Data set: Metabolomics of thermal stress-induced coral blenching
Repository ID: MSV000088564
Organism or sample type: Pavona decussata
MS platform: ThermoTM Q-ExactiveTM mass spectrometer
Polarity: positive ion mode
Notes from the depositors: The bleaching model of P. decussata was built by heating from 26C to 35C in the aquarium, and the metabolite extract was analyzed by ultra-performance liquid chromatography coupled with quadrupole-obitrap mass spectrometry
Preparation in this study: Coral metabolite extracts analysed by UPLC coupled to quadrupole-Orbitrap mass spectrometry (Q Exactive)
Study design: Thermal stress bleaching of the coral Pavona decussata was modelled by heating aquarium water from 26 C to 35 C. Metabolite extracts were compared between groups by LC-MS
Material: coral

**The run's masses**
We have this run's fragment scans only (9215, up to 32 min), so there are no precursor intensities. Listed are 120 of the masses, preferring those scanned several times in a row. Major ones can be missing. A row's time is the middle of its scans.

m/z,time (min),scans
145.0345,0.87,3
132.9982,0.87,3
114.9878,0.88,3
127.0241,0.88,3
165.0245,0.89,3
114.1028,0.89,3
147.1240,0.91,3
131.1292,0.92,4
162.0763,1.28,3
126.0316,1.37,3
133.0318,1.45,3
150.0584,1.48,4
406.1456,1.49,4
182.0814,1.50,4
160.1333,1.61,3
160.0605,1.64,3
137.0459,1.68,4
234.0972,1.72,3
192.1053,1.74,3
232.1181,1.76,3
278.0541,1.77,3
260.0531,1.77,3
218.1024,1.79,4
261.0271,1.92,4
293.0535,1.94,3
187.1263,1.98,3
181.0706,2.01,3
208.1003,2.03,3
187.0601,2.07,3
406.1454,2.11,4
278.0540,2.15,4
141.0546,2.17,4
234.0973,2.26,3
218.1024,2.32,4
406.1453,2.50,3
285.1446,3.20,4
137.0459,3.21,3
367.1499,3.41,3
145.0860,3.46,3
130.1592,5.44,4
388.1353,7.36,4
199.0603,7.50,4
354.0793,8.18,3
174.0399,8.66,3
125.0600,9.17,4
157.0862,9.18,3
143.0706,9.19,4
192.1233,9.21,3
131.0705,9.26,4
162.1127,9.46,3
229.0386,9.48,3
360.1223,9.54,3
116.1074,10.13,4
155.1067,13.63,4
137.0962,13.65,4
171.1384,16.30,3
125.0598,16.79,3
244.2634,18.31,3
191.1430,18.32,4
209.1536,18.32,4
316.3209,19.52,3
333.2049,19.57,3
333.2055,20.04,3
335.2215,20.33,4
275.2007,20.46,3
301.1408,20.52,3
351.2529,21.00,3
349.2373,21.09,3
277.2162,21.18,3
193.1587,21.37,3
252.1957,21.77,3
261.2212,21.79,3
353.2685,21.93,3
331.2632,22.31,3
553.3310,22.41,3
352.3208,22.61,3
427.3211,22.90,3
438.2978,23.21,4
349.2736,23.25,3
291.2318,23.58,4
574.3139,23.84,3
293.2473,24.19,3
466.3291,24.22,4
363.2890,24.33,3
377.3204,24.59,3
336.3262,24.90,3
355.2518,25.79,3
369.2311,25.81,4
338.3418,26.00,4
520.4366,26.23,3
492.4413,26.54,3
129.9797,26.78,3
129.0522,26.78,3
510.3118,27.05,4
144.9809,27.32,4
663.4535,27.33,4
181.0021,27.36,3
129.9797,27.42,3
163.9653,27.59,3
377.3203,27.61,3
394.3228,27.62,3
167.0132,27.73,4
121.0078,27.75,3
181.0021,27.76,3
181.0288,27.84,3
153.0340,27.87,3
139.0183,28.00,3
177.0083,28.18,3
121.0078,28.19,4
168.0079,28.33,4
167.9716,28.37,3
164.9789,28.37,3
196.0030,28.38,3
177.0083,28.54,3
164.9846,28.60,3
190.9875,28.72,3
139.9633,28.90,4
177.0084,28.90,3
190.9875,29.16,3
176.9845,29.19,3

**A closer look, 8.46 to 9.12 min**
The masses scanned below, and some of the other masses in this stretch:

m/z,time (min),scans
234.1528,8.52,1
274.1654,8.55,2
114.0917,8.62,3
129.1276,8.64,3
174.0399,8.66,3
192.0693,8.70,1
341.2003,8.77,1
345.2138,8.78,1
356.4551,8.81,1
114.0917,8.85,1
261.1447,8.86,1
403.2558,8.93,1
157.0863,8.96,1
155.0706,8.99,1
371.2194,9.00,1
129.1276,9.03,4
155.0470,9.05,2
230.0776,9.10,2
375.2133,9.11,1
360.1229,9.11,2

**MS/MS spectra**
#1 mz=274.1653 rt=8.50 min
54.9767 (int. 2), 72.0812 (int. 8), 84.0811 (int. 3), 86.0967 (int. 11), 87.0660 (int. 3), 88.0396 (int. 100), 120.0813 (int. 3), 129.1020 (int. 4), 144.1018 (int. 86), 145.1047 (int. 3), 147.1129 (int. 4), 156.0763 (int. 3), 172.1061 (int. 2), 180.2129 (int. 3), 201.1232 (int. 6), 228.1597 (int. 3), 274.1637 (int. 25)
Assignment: Best ion formula, uncertain: C13H24NO5+.
Peak formulas, by exact mass:
m/z 72.0812 C4H10N+
m/z 86.0967 C5H12N+
m/z 88.0396 C3H6NO2+
m/z 144.1018 C7H14NO2+
m/z 274.1637 precursor

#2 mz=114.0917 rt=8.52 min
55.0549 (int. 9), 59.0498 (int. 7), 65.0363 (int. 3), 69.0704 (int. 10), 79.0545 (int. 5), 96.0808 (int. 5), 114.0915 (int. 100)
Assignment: Likely formula C6H11NO ([M+H]+, ion C6H12NO+).
Peak formulas, by exact mass:
m/z 55.0549 C4H7+ loss of C2H5NO
m/z 59.0498 C3H7O+ loss of C3H5N
m/z 69.0704 C5H9+ loss of CH3NO
m/z 79.0545 C6H7+ loss of H2O + NH3
m/z 96.0808 C6H10N+ loss of H2O
m/z 114.0915 precursor
Ranked candidates for C6H11NO [M+H]+:
Caprolactam, OC1=NCCCCC1 17%
3-hydroxy-2,3-dimethylbutanenitrile, CC(C#N)C(C)(C)O 4%
not listed 79%

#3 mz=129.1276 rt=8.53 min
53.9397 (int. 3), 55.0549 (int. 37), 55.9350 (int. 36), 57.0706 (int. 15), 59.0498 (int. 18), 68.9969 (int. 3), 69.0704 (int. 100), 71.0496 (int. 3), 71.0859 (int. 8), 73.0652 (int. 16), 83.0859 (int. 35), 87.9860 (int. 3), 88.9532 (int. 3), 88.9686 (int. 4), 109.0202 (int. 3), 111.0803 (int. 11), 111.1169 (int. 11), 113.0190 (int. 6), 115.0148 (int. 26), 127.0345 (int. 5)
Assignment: Likely formula C8H16O ([M+H]+, ion C8H17O+).
Peak formulas, by exact mass:
m/z 55.0549 C4H7+ loss of C4H10O
m/z 57.0706 C4H9+ loss of C4H8O
m/z 59.0498 C3H7O+ loss of C5H10
m/z 69.0704 C5H9+ loss of C3H8O
m/z 71.0859 C5H11+ loss of C3H6O
m/z 73.0652 C4H9O+ loss of C4H8
m/z 83.0859 C6H11+ loss of C2H6O
m/z 111.1169 C8H15+ loss of H2O
Ranked candidates for C8H16O [M+H]+:
1-Octen-3-ol, C=CC(O)CCCCC 9%
2,5-dimethylhexanal, CC(C)CCC(C)C=O 4%
2-methylheptanal, CCCCCC(C)C=O 3%
not listed 84%

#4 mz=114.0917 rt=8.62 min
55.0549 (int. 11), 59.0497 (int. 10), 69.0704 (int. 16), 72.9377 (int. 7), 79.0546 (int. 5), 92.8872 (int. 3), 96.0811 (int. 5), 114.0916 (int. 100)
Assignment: Likely formula C6H11NO ([M+H]+, ion C6H12NO+).
Peak formulas, by exact mass:
m/z 55.0549 C4H7+ loss of C2H5NO
m/z 59.0497 C3H7O+ loss of C3H5N
m/z 69.0704 C5H9+ loss of CH3NO
m/z 79.0546 C6H7+ loss of H2O + NH3
m/z 96.0811 C6H10N+ loss of H2O
m/z 114.0916 precursor
Ranked candidates for C6H11NO [M+H]+:
Caprolactam, OC1=NCCCCC1 17%
3-hydroxy-2,3-dimethylbutanenitrile, CC(C#N)C(C)(C)O 4%
not listed 79%

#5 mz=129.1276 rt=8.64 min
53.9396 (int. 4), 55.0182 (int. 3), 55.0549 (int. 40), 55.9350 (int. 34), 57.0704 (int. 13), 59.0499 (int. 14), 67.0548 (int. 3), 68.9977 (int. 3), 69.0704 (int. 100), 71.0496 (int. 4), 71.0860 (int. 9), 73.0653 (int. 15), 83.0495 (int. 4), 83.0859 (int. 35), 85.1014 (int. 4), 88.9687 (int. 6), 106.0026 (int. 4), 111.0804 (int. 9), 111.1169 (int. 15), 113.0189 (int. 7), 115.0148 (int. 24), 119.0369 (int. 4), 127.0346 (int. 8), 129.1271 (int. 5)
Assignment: Likely formula C8H16O ([M+H]+, ion C8H17O+).
Peak formulas, by exact mass:
m/z 55.0549 C4H7+ loss of C4H10O
m/z 57.0704 C4H9+ loss of C4H8O
m/z 59.0499 C3H7O+ loss of C5H10
m/z 69.0704 C5H9+ loss of C3H8O
m/z 71.0860 C5H11+ loss of C3H6O
m/z 73.0653 C4H9O+ loss of C4H8
m/z 83.0859 C6H11+ loss of C2H6O
m/z 111.1169 C8H15+ loss of H2O
m/z 129.1271 precursor
Ranked candidates for C8H16O [M+H]+:
1-Octen-3-ol, C=CC(O)CCCCC 9%
2,5-dimethylhexanal, CC(C)CCC(C)C=O 4%
2-methylheptanal, CCCCCC(C)C=O 3%
not listed 84%

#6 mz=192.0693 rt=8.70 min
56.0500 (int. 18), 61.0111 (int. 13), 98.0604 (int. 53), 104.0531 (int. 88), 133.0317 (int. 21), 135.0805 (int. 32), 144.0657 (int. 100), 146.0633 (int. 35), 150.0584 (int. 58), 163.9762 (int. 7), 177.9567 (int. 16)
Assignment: Putatively N-acetyl-dl-methionine (C7H13NO3S, [M+H]+): CSCCC(NC(C)=O)C(=O)O Could also be CCCC(=O)NC(CS)C(=O)O.
Peak formulas, by exact mass:
m/z 56.0500 C3H6N+
m/z 61.0111 C2H5S+
m/z 98.0604 C5H8NO+ loss of C2H6O2S
m/z 104.0531 C4H10NS+ loss of C3H4O3
m/z 133.0317 C5H9O2S+ loss of C2H5NO
m/z 144.0657 C6H10NO3+ loss of CH4S
m/z 146.0633 C6H12NOS+ loss of CH2O2
m/z 150.0584 C5H12NO2S+ loss of C2H2O

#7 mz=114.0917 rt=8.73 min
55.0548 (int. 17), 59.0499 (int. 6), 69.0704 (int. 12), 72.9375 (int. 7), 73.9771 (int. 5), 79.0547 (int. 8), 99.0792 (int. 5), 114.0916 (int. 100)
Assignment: Composition C6H12NO+; not identified further.
Peak formulas, by exact mass:
m/z 55.0548 C4H7+ loss of C2H5NO
m/z 59.0499 C3H7O+ loss of C3H5N
m/z 69.0704 C5H9+ loss of CH3NO
m/z 79.0547 C6H7+ loss of H2O + NH3
m/z 114.0916 precursor

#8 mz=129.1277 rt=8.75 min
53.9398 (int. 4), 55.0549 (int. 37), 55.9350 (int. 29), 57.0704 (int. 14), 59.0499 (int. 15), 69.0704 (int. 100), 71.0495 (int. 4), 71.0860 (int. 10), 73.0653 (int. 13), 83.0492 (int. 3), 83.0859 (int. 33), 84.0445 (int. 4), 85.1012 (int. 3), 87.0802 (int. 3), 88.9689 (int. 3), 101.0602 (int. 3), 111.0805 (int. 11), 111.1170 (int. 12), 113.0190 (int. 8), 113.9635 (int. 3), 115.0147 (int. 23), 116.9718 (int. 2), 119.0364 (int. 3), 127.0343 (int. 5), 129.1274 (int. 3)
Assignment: Likely formula C8H16O ([M+H]+, ion C8H17O+).
Peak formulas, by exact mass:
m/z 55.0549 C4H7+ loss of C4H10O
m/z 57.0704 C4H9+ loss of C4H8O
m/z 59.0499 C3H7O+ loss of C5H10
m/z 69.0704 C5H9+ loss of C3H8O
m/z 71.0495 C4H7O+ loss of C4H10
m/z 71.0860 C5H11+ loss of C3H6O
m/z 73.0653 C4H9O+ loss of C4H8
m/z 83.0859 C6H11+ loss of C2H6O
m/z 111.1170 C8H15+ loss of H2O
m/z 129.1274 precursor
Ranked candidates for C8H16O [M+H]+:
1-Octen-3-ol, C=CC(O)CCCCC 9%
2,5-dimethylhexanal, CC(C)CCC(C)C=O 4%
2-methylheptanal, CCCCCC(C)C=O 3%
not listed 84%

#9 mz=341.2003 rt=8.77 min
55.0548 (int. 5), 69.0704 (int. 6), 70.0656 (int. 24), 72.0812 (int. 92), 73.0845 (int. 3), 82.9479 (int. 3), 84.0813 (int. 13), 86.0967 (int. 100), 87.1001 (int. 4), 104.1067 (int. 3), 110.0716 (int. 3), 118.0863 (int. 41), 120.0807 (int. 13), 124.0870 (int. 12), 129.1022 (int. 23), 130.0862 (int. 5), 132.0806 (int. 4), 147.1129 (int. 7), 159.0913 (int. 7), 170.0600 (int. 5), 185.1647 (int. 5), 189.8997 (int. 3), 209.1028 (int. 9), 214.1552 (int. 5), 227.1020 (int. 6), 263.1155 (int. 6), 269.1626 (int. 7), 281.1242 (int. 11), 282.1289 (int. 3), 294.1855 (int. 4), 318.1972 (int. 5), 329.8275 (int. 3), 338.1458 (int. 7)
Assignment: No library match. Tentative formulas, best first: C16H29N4O2S+ 0.29. By mass alone: 147.1129 C6H15N2O2+, 130.0862 C6H12NO2+, 129.1022 C6H13N2O+, 124.0870 C6H10N3+, 120.0807 C8H10N+, 118.0863 C5H12NO2+, 86.0967 C5H12N+, 84.0813 C5H10N+, 72.0812 C4H10N+, 70.0656 C4H8N+, 69.0704 C5H9+, 55.0548 C4H7+. Possible markers: 86.0967 (leucine or isoleucine immonium), 70.0656 (proline immonium).

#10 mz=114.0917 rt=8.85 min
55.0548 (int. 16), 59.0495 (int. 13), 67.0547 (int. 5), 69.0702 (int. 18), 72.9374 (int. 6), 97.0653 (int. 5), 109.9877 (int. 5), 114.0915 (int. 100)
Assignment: Composition C6H12NO+; not identified further.
Peak formulas, by exact mass:
m/z 55.0548 C4H7+ loss of C2H5NO
m/z 59.0495 C3H7O+ loss of C3H5N
m/z 67.0547 C5H7+ loss of CH5NO
m/z 69.0702 C5H9+ loss of CH3NO
m/z 97.0653 C6H9O+ loss of NH3
m/z 114.0915 precursor

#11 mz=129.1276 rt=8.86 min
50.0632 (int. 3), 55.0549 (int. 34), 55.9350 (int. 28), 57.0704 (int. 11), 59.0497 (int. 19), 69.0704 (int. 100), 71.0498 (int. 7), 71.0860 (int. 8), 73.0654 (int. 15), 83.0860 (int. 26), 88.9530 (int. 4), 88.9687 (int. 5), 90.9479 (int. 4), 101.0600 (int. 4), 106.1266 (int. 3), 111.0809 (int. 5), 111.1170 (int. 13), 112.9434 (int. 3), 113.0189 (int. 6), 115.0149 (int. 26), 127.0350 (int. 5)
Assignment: Likely formula C8H16O ([M+H]+, ion C8H17O+).
Peak formulas, by exact mass:
m/z 55.0549 C4H7+ loss of C4H10O
m/z 57.0704 C4H9+ loss of C4H8O
m/z 59.0497 C3H7O+ loss of C5H10
m/z 69.0704 C5H9+ loss of C3H8O
m/z 71.0498 C4H7O+ loss of C4H10
m/z 71.0860 C5H11+ loss of C3H6O
m/z 73.0654 C4H9O+ loss of C4H8
m/z 83.0860 C6H11+ loss of C2H6O
m/z 111.1170 C8H15+ loss of H2O
Ranked candidates for C8H16O [M+H]+:
1-Octen-3-ol, C=CC(O)CCCCC 9%
2,5-dimethylhexanal, CC(C)CCC(C)C=O 4%
2-methylheptanal, CCCCCC(C)C=O 3%
not listed 84%

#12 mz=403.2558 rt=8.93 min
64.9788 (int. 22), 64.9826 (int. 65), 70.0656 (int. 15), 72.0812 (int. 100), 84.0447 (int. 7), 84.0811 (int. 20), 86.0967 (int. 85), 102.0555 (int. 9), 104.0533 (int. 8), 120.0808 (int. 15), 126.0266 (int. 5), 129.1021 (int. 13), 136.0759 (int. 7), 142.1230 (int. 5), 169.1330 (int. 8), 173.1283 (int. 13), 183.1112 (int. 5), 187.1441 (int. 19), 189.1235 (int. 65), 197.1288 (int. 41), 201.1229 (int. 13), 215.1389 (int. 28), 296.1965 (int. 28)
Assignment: Likely formula C18H34N4O6 ([M+H]+, ion C18H35N4O6+).
Peak formulas, by exact mass:
m/z 70.0656 C4H8N+
m/z 72.0812 C4H10N+
m/z 84.0447 C4H6NO+
m/z 84.0811 C5H10N+
m/z 86.0967 C5H12N+
m/z 102.0555 C4H8NO2+
m/z 120.0808 C8H10N+
m/z 129.1021 C6H13N2O+
m/z 136.0759 C8H10NO+
m/z 142.1230 C8H16NO+
m/z 169.1330 C9H17N2O+
m/z 173.1283 C8H17N2O2+
m/z 187.1441 C9H19N2O2+
m/z 189.1235 C8H17N2O3+
m/z 197.1288 C10H17N2O2+
m/z 201.1229 C9H17N2O3+
m/z 215.1389 C10H19N2O3+
Ranked candidates for C18H34N4O6 [M+H]+:
CC(C)CC(N)C(=O)NC(C(=O)NC(C(=O)NC(C)C(=O)O)C(C)C)C(C)O (in silico) 12%
CCC(C)C(N)C(=O)NC(C(=O)NC(C(=O)NC(C)C(=O)O)C(C)C)C(C)O (in silico) 3%
not listed 85%

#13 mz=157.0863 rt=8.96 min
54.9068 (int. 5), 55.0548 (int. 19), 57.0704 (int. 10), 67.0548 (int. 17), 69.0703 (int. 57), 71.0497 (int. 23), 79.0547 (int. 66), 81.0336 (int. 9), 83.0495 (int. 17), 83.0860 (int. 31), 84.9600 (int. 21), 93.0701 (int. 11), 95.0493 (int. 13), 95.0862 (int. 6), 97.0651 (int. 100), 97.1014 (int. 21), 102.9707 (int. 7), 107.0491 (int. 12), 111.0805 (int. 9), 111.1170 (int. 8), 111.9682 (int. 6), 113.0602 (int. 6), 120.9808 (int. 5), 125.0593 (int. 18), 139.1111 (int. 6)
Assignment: Composition C8H13O3+; not identified further.
Peak formulas, by exact mass:
m/z 55.0548 C4H7+
m/z 57.0704 C4H9+
m/z 67.0548 C5H7+ loss of C3H6O3
m/z 69.0703 C5H9+ loss of C3H4O3
m/z 71.0497 C4H7O+ loss of C4H6O2
m/z 79.0547 C6H7+ loss of C2H6O3
m/z 81.0336 C5H5O+ loss of C3H8O2
m/z 83.0495 C5H7O+ loss of C3H6O2
m/z 83.0860 C6H11+ loss of C2H2O3
m/z 93.0701 C7H9+ loss of CH2O2 + H2O
m/z 95.0493 C6H7O+ loss of C2H6O2
m/z 95.0862 C7H11+ loss of CH2O3
m/z 97.0651 C6H9O+ loss of C2H4O2
m/z 107.0491 C7H7O+
m/z 111.0805 C7H11O+ loss of CH2O2
m/z 113.0602 C6H9O2+ loss of C2H4O
m/z 125.0593 C7H9O2+ loss of CH4O

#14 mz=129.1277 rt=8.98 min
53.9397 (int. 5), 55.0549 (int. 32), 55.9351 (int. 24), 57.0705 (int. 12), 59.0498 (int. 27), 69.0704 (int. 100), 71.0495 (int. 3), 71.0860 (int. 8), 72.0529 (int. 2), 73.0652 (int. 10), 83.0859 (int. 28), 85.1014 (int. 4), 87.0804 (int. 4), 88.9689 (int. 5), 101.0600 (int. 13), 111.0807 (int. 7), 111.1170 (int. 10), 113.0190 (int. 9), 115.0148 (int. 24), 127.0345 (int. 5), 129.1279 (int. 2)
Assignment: Likely formula C8H16O ([M+H]+, ion C8H17O+).
Peak formulas, by exact mass:
m/z 55.0549 C4H7+ loss of C4H10O
m/z 57.0705 C4H9+ loss of C4H8O
m/z 59.0498 C3H7O+ loss of C5H10
m/z 69.0704 C5H9+ loss of C3H8O
m/z 71.0860 C5H11+ loss of C3H6O
m/z 73.0652 C4H9O+ loss of C4H8
m/z 83.0859 C6H11+ loss of C2H6O
m/z 85.1014 C6H13+ loss of C2H4O
m/z 111.1170 C8H15+ loss of H2O
m/z 129.1279 precursor
Ranked candidates for C8H16O [M+H]+:
1-Octen-3-ol, C=CC(O)CCCCC 9%
2,5-dimethylhexanal, CC(C)CCC(C)C=O 4%
2-methylheptanal, CCCCCC(C)C=O 3%
not listed 84%

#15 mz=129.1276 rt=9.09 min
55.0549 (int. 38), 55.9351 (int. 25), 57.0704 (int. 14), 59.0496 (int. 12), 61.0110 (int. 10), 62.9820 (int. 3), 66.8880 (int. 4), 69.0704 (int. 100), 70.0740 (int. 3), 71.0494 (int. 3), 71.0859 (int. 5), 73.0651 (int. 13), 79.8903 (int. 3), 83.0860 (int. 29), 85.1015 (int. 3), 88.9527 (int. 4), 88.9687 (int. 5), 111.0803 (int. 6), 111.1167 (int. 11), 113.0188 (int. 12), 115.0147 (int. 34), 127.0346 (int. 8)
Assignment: Likely formula C8H16O ([M+H]+, ion C8H17O+).
Peak formulas, by exact mass:
m/z 55.0549 C4H7+ loss of C4H10O
m/z 57.0704 C4H9+ loss of C4H8O
m/z 59.0496 C3H7O+ loss of C5H10
m/z 69.0704 C5H9+ loss of C3H8O
m/z 71.0859 C5H11+ loss of C3H6O
m/z 73.0651 C4H9O+ loss of C4H8
m/z 83.0860 C6H11+ loss of C2H6O
m/z 111.1167 C8H15+ loss of H2O
Ranked candidates for C8H16O [M+H]+:
1-Octen-3-ol, C=CC(O)CCCCC 25%
not listed 75%

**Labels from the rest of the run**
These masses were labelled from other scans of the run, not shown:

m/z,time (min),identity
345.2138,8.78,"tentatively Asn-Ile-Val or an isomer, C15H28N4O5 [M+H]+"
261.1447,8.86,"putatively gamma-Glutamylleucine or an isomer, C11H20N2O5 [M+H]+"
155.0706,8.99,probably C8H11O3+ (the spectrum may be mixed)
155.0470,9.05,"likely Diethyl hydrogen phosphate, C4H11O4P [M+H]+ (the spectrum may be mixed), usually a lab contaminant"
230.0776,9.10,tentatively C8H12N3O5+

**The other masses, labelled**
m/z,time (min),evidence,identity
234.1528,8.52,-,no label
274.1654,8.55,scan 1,tentatively C13H24NO5+
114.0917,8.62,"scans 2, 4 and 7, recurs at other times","probably C6H11NO [M+H]+ (perhaps background, or a peak's tail)"
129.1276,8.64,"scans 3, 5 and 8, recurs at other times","probably C8H16O [M+H]+ (perhaps background, or a peak's tail)"
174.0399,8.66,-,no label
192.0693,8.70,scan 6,"putatively N-acetyl-dl-methionine or an isomer, C7H13NO3S [M+H]+"
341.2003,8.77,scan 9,no label
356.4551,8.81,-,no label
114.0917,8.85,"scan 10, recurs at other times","C6H12NO+ (perhaps background, or a peak's tail)"
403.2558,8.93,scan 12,probably C18H34N4O6 [M+H]+
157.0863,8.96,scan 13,C8H13O3+
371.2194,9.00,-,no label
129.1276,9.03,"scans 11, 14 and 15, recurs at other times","probably C8H16O [M+H]+ (perhaps background, or a peak's tail)"
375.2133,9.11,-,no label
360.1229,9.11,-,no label